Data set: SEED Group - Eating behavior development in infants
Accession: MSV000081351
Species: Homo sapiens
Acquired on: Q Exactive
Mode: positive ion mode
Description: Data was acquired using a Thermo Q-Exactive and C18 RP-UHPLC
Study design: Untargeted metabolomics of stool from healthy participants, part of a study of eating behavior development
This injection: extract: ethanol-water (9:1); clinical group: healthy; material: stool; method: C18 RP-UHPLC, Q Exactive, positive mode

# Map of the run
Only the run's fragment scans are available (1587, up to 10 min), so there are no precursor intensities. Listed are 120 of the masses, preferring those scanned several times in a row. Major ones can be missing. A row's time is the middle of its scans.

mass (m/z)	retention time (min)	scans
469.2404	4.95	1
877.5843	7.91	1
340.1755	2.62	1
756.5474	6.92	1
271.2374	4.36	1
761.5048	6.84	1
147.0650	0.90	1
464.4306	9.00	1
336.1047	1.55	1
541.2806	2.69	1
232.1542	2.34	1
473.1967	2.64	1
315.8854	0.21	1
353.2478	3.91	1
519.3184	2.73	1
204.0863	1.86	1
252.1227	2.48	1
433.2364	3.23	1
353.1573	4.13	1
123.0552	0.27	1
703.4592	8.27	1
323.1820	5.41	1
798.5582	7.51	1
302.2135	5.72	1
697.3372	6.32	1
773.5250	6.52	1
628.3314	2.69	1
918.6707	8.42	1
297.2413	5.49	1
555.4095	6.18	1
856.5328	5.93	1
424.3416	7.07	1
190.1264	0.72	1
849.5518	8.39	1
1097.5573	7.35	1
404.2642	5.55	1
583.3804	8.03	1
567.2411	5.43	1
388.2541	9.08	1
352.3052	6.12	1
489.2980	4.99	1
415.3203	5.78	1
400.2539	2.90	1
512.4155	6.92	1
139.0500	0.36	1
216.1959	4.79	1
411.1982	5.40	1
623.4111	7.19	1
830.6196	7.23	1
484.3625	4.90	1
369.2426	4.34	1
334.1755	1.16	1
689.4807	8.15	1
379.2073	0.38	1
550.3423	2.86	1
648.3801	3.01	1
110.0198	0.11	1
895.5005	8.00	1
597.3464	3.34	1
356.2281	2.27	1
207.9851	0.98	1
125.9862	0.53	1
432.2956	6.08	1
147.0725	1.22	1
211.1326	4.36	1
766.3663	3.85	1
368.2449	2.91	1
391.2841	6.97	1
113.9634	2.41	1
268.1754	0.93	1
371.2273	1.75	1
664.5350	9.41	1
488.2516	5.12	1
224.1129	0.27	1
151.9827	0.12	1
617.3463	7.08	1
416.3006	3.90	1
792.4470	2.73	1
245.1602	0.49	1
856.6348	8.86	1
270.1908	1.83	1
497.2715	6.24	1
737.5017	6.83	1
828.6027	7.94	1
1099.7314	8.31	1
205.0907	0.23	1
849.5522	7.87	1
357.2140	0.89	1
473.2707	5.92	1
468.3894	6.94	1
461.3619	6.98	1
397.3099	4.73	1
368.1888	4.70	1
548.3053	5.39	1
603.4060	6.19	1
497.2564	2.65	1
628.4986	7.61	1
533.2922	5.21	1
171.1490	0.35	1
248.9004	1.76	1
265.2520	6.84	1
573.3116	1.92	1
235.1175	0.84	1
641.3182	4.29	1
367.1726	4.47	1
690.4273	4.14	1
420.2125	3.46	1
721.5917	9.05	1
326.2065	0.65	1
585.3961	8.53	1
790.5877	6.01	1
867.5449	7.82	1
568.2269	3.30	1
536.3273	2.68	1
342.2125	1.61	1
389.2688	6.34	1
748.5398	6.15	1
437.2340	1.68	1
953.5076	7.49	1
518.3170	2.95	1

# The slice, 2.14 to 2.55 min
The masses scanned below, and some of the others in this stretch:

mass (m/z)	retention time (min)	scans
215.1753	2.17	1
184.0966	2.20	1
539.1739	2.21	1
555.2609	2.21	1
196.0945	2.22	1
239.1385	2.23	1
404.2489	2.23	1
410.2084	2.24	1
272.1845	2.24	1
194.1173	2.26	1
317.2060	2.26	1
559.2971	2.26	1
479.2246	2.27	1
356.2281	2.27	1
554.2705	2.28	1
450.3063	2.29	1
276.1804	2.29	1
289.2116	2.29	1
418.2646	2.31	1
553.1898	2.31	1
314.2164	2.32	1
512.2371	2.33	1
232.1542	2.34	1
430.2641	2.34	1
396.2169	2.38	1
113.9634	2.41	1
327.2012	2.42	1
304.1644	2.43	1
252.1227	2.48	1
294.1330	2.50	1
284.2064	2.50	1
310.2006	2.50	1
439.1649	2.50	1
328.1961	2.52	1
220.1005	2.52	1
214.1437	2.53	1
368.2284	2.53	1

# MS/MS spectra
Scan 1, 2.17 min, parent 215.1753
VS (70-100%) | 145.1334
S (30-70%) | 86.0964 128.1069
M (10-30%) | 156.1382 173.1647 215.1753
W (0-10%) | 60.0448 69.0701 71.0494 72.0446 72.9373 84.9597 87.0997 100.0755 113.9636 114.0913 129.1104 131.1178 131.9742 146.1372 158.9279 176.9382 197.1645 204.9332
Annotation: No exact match. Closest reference: a known compound, CCC(=O)NCCCCCNC(C)=O ([M+H]+ 201.1598), shifted by +14.0157 (+CH2). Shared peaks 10, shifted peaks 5. So [M+H]+ of C11H22N2O2. Reads as one more CH2 (methylated form or homolog).
Annotated peaks:
  60.0448 = C2H6NO+
  69.0701 = C5H9+
  71.0494 = C4H7O+
  72.0446 = C3H6NO+
  86.0964 = C5H12N+
  100.0755 = C5H10NO+
  114.0913 = C6H12NO+
  128.1069 = C7H14NO+ (C4H9NO lost)
  131.1178 = C6H15N2O+ (C5H8O lost)
  145.1334 = C7H17N2O+ (C4H6O lost)
  156.1382 = C9H18NO+ (C2H5NO lost)
  173.1647 = C9H21N2O+ (C2H2O lost)
  197.1645 = C11H21N2O+ (H2O lost)
  215.1753 = C11H23N2O2+ (precursor)

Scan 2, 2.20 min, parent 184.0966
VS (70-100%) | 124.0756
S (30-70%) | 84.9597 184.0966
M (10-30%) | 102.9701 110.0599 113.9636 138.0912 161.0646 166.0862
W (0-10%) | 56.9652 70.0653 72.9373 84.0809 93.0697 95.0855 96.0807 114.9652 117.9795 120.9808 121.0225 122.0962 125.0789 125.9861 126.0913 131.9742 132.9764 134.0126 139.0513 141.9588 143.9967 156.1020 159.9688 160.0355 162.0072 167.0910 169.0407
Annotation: The ion is C9H14NO3+. Estimated probability 1.00.
Annotated peaks:
  96.0807 = C6H10N+ (C3H4O3 lost)
  110.0599 = C6H8NO+ (C3H6O2 lost)
  122.0962 = C8H12N+ (CH2O3 lost)
  124.0756 = C7H10NO+ (C2H4O2 lost)
  138.0912 = C8H12NO+ (CH2O2 lost)
  156.1020 = C8H14NO2+ (CO lost)
  166.0862 = C9H12NO2+ (H2O lost)
  184.0966 = C9H14NO3+ (precursor)

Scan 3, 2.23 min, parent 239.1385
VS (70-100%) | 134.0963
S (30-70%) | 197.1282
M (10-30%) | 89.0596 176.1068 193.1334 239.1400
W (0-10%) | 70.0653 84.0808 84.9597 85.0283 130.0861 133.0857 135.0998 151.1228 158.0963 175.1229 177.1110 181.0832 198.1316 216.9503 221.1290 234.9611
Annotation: Likely formula C12H18N2O3 ([M+H]+, ion C12H19N2O3+). Estimated probability 0.98. Likely class: Carboxylic acids and derivatives.
Possible structures for C12H18N2O3 [M+H]+ (probability):
  0.13 CC(=O)NC(CCCCn1cccc1)C(=O)O (in silico)
  0.06 CC(=O)c1cccn1CCCCC(N)C(=O)O (in silico)
  0.81 not listed
Annotated peaks:
  84.0808 = C5H10N+
  130.0861 = C6H12NO2+
  134.0963 = C9H12N+
  158.0963 = C11H12N+
  175.1229 = C11H15N2+ (CH2O2 + H2O lost)
  176.1068 = C11H14NO+ (CH5NO2 lost)
  193.1334 = C11H17N2O+ (CH2O2 lost)
  197.1282 = C10H17N2O2+ (C2H2O lost)
  221.1290 = C12H17N2O2+ (H2O lost)
  239.1400 = C12H19N2O3+ (precursor)

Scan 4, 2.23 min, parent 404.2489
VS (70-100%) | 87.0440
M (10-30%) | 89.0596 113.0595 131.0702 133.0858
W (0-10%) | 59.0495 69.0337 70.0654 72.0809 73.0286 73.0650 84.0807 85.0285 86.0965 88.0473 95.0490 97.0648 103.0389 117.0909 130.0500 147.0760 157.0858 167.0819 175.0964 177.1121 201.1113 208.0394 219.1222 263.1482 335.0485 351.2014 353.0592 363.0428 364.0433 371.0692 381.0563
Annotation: The ion is C16H38NO10+. This ion alone may not settle the call. Estimated probability 0.90.
Annotated peaks:
  87.0440 = C4H7O2+
  89.0596 = C4H9O2+
  113.0595 = C6H9O2+
  131.0702 = C6H11O3+
  175.0964 = C8H15O4+

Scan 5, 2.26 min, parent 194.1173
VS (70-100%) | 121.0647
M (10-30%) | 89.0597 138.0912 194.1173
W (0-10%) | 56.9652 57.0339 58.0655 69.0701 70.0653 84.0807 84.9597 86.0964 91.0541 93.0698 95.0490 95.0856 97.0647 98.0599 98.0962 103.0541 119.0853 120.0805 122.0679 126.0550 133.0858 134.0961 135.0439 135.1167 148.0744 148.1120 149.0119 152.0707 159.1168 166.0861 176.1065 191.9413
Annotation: [M+H]+ of C11H15NO2; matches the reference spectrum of CCC(=O)NCCc1ccc(O)cc1.
Annotated peaks:
  57.0339 = C3H5O+
  58.0655 = C3H8N+
  69.0701 = C5H9+
  70.0653 = C4H8N+
  84.0807 = C5H10N+
  86.0964 = C5H12N+
  91.0541 = C7H7+ benzyl/tropylium
  93.0698 = C7H9+
  95.0490 = C6H7O+ (*c1ccc(O)cc1)
  98.0599 = C5H8NO+ (C6H8O lost)
  98.0962 = C6H12N+ (C5H4O2 lost)
  103.0541 = C8H7+ (C3H9NO2 lost)
  120.0805 = C8H10N+ (C3H6O2 lost)
  121.0647 = C8H9O+ (*CCc1ccc(O)cc1)
  126.0550 = C6H8NO2+ (C5H8 lost)
  134.0961 = C9H12N+ (C2H4O2 lost)
  135.0439 = C8H7O2+ (C3H9N lost)
  138.0912 = C8H12NO+ (*NCCc1ccc(O)cc1)
  148.1120 = C10H14N+ (CH2O2 lost)
  152.0707 = C8H10NO2+ (C3H6 lost)
  166.0861 = C9H12NO2+ (C2H4 lost)
  176.1065 = C11H14NO+ (H2O lost)
  194.1173 = C11H16NO2+ (precursor)

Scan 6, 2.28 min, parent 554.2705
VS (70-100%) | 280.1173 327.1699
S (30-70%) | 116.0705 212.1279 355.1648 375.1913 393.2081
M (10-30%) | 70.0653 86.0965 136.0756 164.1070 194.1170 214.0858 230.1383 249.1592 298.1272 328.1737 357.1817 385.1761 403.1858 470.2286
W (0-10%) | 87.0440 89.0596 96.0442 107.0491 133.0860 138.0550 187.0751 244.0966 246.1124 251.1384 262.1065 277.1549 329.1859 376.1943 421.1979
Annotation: Likely formula C26H39N3O10 ([M+H]+, ion C26H40N3O10+). Estimated probability 0.93. Likely class: Carboxylic acids and derivatives.
Possible structures for C26H39N3O10 [M+H]+ (probability):
  0.07 CC(C)CC(NC(=O)C(Cc1ccc(O)cc1)NCC(=O)C(O)C(O)C(O)CO)C(=O)N1CCCC1C(=O)O (in silico)
  0.05 CCC(C)C(NC(=O)C(Cc1ccc(O)cc1)NCC(=O)C(O)C(O)C(O)CO)C(=O)N1CCCC1C(=O)O (in silico)
  0.88 not listed
Annotated peaks:
  70.0653 = C4H8N+
  86.0965 = C5H12N+
  87.0440 = C4H7O2+
  89.0596 = C4H9O2+
  96.0442 = C5H6NO+
  107.0491 = C7H7O+
  116.0705 = C5H10NO2+
  136.0756 = C8H10NO+
  138.0550 = C7H8NO2+
  164.1070 = C10H14NO+
  187.0751 = C12H11O2+
  194.1170 = C11H16NO2+
  212.1279 = C11H18NO3+
  214.0858 = C13H12NO2+
  230.1383 = C11H20NO4+
  244.0966 = C14H14NO3+
  246.1124 = C14H16NO3+
  249.1592 = C14H21N2O2+
  251.1384 = C13H19N2O3+
  262.1065 = C14H16NO4+
  277.1549 = C15H21N2O3+
  280.1173 = C14H18NO5+
  298.1272 = C14H20NO6+
  327.1699 = C19H23N2O3+
  329.1859 = C19H25N2O3+
  357.1817 = C20H25N2O4+
  375.1913 = C20H27N2O5+
  403.1858 = C21H27N2O6+
  421.1979 = C21H29N2O7+
  470.2286 = C25H32N3O6+

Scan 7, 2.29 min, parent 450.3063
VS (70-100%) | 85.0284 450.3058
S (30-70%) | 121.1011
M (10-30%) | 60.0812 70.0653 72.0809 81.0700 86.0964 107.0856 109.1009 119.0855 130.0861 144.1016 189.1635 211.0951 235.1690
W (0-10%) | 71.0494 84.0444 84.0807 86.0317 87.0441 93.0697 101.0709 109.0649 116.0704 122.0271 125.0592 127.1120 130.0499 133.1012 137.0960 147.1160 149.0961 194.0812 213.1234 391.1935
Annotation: Formula candidates: C22H44NO8+ 0.66; C23H40N5O4+ 0.16. Assuming C22H44NO8+: fragments: 235.1690 C15H23O2+, 194.0812 C10H12NO3+, 189.1635 C14H21+, 147.1160 C11H15+, 137.0960 C9H13O+, 127.1120 C8H15O+, 121.1011 C9H13+, 119.0855 C9H11+, 109.1009 C8H13+, 109.0649 C7H9O+, 107.0856 C8H11+, 93.0697 C7H9+, 87.0441 C4H7O2+, 85.0284 C4H5O2+, 81.0700 C6H9+, 71.0494 C4H7O+.

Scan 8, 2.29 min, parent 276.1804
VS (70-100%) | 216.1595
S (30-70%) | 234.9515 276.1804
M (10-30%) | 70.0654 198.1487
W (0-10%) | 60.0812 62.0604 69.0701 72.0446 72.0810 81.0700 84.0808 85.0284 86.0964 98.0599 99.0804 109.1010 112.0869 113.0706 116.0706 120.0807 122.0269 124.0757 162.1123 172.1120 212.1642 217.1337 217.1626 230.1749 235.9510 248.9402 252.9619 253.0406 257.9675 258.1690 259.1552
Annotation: The ion is C13H26NO5+. Estimated probability 0.93.
Annotated peaks:
  69.0701 = C5H9+
  70.0654 = C4H8N+
  72.0446 = C3H6NO+
  84.0808 = C5H10N+
  85.0284 = C4H5O2+
  86.0964 = C5H12N+
  109.1010 = C8H13+
  162.1123 = C7H16NO3+
  172.1120 = C12H14N+
  198.1487 = C11H20NO2+ (C2H6O3 lost)
  216.1595 = C11H22NO3+ (C2H4O2 lost)
  230.1749 = C12H24NO3+ (CH2O2 lost)
  276.1804 = C13H26NO5+ (precursor)

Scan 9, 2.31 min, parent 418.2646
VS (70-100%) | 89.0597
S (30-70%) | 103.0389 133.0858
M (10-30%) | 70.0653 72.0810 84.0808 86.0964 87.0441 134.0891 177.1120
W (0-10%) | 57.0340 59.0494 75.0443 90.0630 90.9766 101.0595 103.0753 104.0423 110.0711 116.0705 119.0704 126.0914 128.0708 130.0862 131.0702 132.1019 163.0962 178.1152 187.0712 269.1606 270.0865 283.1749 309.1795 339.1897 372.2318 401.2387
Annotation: Likely formula C17H36O10 ([M+NH4]+, ion C17H40NO10+). Estimated probability 0.94.
Annotated peaks:
  57.0340 = C3H5O+
  59.0494 = C3H7O+
  87.0441 = C4H7O2+
  89.0597 = C4H9O2+
  101.0595 = C5H9O2+
  103.0389 = C4H7O3+
  119.0704 = C5H11O3+
  131.0702 = C6H11O3+
  163.0962 = C7H15O4+
  177.1120 = C8H17O4+
  269.1606 = C11H25O7+
  401.2387 = C17H37O10+ (NH3 lost)

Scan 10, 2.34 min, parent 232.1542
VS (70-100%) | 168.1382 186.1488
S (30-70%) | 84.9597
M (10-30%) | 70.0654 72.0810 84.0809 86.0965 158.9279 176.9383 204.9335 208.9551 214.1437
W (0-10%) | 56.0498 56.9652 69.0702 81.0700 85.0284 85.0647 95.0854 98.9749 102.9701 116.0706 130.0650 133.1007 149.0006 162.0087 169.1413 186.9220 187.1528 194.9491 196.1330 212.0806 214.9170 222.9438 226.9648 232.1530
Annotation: The ion is C11H22NO4+. Estimated probability 1.00. Likely class: Carboxylic acids and derivatives.
Annotated peaks:
  56.0498 = C3H6N+
  69.0702 = C5H9+
  70.0654 = C4H8N+
  72.0810 = C4H10N+
  81.0700 = C6H9+
  84.0809 = C5H10N+
  85.0284 = C4H5O2+
  86.0965 = C5H12N+
  116.0706 = C5H10NO2+
  130.0650 = C9H8N+
  168.1382 = C10H18NO+ (CH2O2 + H2O lost)
  186.1488 = C10H20NO2+ (CH2O2 lost)
  214.1437 = C11H20NO3+ (H2O lost)
  232.1530 = C11H22NO4+ (precursor)

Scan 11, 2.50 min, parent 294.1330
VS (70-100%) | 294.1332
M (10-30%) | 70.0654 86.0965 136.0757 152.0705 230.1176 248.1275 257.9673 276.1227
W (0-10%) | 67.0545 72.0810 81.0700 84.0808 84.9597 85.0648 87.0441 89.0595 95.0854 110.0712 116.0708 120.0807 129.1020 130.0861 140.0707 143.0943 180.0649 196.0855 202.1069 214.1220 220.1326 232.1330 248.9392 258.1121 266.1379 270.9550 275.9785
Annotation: Likely formula C15H19NO5 ([M+H]+, ion C15H20NO5+). Estimated probability 0.82.
Annotated peaks:
  67.0545 = C5H7+
  70.0654 = C4H8N+
  72.0810 = C4H10N+
  81.0700 = C6H9+
  84.0808 = C5H10N+
  85.0648 = C5H9O+
  86.0965 = C5H12N+
  87.0441 = C4H7O2+
  89.0595 = C4H9O2+
  95.0854 = C7H11+
  116.0708 = C5H10NO2+
  120.0807 = C8H10N+
  130.0861 = C6H12NO2+
  136.0757 = C8H10NO+
  140.0707 = C7H10NO2+
  152.0705 = C8H10NO2+
  180.0649 = C9H10NO3+
  202.1069 = C9H16NO4+ (C6H4O lost)
  214.1220 = C14H16NO+ (CH4O4 lost)
  220.1326 = C13H18NO2+ (C2H2O3 lost)
  230.1176 = C14H16NO2+ (CH2O2 + H2O lost)
  232.1330 = C14H18NO2+ (CH2O3 lost)
  248.1275 = C14H18NO3+ (CH2O2 lost)
  258.1121 = C15H16NO3+ (2 H2O lost)
  266.1379 = C14H20NO4+ (CO lost)
  276.1227 = C15H18NO4+ (H2O lost)
  294.1332 = C15H20NO5+ (precursor)

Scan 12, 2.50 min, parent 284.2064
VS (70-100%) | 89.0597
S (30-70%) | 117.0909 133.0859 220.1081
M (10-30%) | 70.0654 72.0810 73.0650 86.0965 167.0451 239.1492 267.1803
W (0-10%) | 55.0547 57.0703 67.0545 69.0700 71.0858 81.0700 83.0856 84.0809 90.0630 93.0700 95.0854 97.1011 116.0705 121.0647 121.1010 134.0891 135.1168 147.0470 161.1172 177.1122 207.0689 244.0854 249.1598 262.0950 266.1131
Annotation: Tentatively 3,6,9,12,15-Pentaoxaheptadecan-1-ol, CCOCCOCCOCCOCCOCCO (C12H26O6, [M+NH4]+). Estimated probability 0.56. Likely class: Organooxygen compounds.
Possible structures for C12H26O6 [M+NH4]+ (probability):
  0.56 3,6,9,12,15-Pentaoxaheptadecan-1-ol, CCOCCOCCOCCOCCOCCO
  0.44 not listed
Annotated peaks:
  57.0703 = C4H9+
  69.0700 = C5H9+
  71.0858 = C5H11+
  73.0650 = C4H9O+
  81.0700 = C6H9+
  83.0856 = C6H11+
  89.0597 = C4H9O2+
  93.0700 = C7H9+
  97.1011 = C7H13+
  117.0909 = C6H13O2+
  121.0647 = C8H9O+
  135.1168 = C10H15+
  239.1492 = C10H23O6+ (C2H7N lost)
  267.1803 = C12H27O6+ (NH3 lost)

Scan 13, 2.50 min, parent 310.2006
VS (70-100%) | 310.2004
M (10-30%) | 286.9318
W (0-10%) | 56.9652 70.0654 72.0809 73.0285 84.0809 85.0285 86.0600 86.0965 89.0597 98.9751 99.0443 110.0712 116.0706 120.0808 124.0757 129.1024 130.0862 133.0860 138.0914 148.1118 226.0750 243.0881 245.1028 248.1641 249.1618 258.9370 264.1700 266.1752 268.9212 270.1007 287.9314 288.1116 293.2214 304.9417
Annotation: Best ion formula, uncertain: C17H28NO4+. Estimated probability 0.53.
Annotated peaks:
  70.0654 = C4H8N+
  72.0809 = C4H10N+
  73.0285 = C3H5O2+
  84.0809 = C5H10N+
  85.0285 = C4H5O2+
  86.0600 = C4H8NO+
  86.0965 = C5H12N+
  99.0443 = C5H7O2+
  116.0706 = C5H10NO2+
  120.0808 = C8H10N+
  124.0757 = C7H10NO+
  130.0862 = C6H12NO2+
  138.0914 = C8H12NO+
  148.1118 = C10H14N+
  248.1641 = C15H22NO2+ (C2H6O2 lost)
  266.1752 = C15H24NO3+ (C2H4O lost)
  310.2004 = C17H28NO4+ (precursor)

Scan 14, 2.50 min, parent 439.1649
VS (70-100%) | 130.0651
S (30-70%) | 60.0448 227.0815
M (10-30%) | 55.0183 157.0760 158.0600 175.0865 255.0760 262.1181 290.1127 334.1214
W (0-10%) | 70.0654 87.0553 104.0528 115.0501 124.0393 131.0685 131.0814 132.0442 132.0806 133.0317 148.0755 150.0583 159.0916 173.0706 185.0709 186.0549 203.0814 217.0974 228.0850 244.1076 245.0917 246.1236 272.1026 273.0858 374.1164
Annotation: Likely formula C19H26N4O6S ([M+H]+, ion C19H27N4O6S+). Estimated probability 0.92. Likely class: Carboxylic acids and derivatives.
Possible structures for C19H26N4O6S [M+H]+ (probability):
  0.12 CSCCC(NC(=O)C(CC1(O)C=Nc2ccccc21)NC(=O)C(N)CO)C(=O)O (in silico)
  0.88 not listed
Annotated peaks:
  55.0183 = C3H3O+
  60.0448 = C2H6NO+
  104.0528 = C4H10NS+
  124.0393 = C6H6NO2+
  130.0651 = C9H8N+
  131.0814 = C5H11N2O2+
  132.0442 = C8H6NO+
  150.0583 = C5H12NO2S+
  157.0760 = C10H9N2+
  158.0600 = C10H8NO+
  159.0916 = C10H11N2+
  175.0865 = C10H11N2O+
  203.0814 = C11H11N2O2+
  262.1181 = C13H16N3O3+
  272.1026 = C14H14N3O3+
  290.1127 = C14H16N3O4+
  334.1214 = C16H20N3O3S+

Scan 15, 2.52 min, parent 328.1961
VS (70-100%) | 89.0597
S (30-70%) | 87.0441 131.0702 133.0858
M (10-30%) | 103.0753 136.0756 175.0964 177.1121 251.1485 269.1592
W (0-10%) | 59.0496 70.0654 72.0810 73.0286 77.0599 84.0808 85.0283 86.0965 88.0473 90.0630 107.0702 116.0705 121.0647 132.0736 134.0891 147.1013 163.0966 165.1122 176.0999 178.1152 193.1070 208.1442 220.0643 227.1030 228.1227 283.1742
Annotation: Tentatively O=COCCOCCOCCOCCOCCOCCO (C13H26O8, [M+NH4]+). Estimated probability 0.68. Likely class: Carboxylic acids and derivatives. This scan alone may not settle the call.
Possible structures for C13H26O8 [M+NH4]+ (probability):
  0.68 O=COCCOCCOCCOCCOCCOCCO
  0.32 not listed
Annotated peaks:
  59.0496 = C3H7O+
  87.0441 = C4H7O2+
  89.0597 = C4H9O2+
  103.0753 = C5H11O2+
  131.0702 = C6H11O3+
  163.0966 = C7H15O4+
  165.1122 = C7H17O4+
  175.0964 = C8H15O4+
  177.1121 = C8H17O4+
  251.1485 = C11H23O6+ (C2H7NO2 lost)
  269.1592 = C11H25O7+ (C2H5NO lost)

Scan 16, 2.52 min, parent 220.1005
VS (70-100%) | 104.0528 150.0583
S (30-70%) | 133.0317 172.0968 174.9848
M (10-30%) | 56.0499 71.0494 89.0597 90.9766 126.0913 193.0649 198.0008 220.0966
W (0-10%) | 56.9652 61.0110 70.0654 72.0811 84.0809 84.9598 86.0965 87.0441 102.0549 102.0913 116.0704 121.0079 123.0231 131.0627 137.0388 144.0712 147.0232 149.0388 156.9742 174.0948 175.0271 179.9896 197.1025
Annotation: Tentatively Met-C4:0, CCCC(=O)NC(CCSC)C(=O)O (C9H17NO3S, [M+H]+). Estimated probability 0.54. Likely class: Carboxylic acids and derivatives.
Possible structures for C9H17NO3S [M+H]+ (probability):
  0.54 Met-C4:0, CCCC(=O)NC(CCSC)C(=O)O
  0.46 not listed
Annotated peaks:
  56.0499 = C3H6N+
  61.0110 = C2H5S+
  70.0654 = C4H8N+
  71.0494 = C4H7O+
  84.0809 = C5H10N+
  86.0965 = C5H12N+
  87.0441 = C4H7O2+
  89.0597 = C4H9O2+
  102.0549 = C4H8NO2+
  104.0528 = C4H10NS+
  126.0913 = C7H12NO+ (C2H6O2S lost)
  133.0317 = C5H9O2S+ (C4H9NO lost)
  150.0583 = C5H12NO2S+ (C4H6O lost)
  172.0968 = C8H14NO3+ (CH4S lost)
  174.0948 = C8H16NOS+ (CH2O2 lost)

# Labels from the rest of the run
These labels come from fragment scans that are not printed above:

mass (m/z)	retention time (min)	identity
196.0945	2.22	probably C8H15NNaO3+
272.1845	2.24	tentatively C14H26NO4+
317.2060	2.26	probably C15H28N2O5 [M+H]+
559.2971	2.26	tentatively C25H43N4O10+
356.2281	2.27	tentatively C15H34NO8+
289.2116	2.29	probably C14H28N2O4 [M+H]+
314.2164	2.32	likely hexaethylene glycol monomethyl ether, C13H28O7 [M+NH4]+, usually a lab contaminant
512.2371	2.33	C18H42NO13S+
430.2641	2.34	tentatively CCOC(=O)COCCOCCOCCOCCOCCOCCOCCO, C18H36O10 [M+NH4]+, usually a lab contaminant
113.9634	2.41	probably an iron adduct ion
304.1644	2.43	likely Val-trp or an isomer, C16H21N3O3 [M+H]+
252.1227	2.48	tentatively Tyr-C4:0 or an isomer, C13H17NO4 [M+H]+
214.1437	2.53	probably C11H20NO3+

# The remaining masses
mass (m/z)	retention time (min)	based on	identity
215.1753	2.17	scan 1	probably C11H22N2O2 [M+H]+
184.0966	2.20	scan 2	C9H14NO3+
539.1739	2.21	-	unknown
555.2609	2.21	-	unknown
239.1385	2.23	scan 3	probably C12H18N2O3 [M+H]+
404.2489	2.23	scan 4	probably C16H38NO10+
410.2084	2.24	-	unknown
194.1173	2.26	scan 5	putatively CCC(=O)NCCc1ccc(O)cc1, C11H15NO2 [M+H]+
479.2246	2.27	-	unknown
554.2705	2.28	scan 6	probably C26H39N3O10 [M+H]+
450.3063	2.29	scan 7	unknown
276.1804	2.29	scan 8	C13H26NO5+
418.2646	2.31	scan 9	probably C17H36O10 [M+NH4]+, in a PEG-type series, so probably a contaminant
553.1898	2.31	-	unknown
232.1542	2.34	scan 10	C11H22NO4+
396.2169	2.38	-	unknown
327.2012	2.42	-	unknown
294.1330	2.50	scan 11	probably C15H19NO5 [M+H]+
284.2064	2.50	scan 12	tentatively 3,6,9,12,15-Pentaoxaheptadecan-1-ol, C12H26O6 [M+NH4]+, usually a lab contaminant
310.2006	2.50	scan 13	tentatively C17H28NO4+
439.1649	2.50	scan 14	probably C19H26N4O6S [M+H]+
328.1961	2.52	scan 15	tentatively O=COCCOCCOCCOCCOCCOCCO, C13H26O8 [M+NH4]+, usually a lab contaminant
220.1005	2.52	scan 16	tentatively Met-C4:0, C9H17NO3S [M+H]+
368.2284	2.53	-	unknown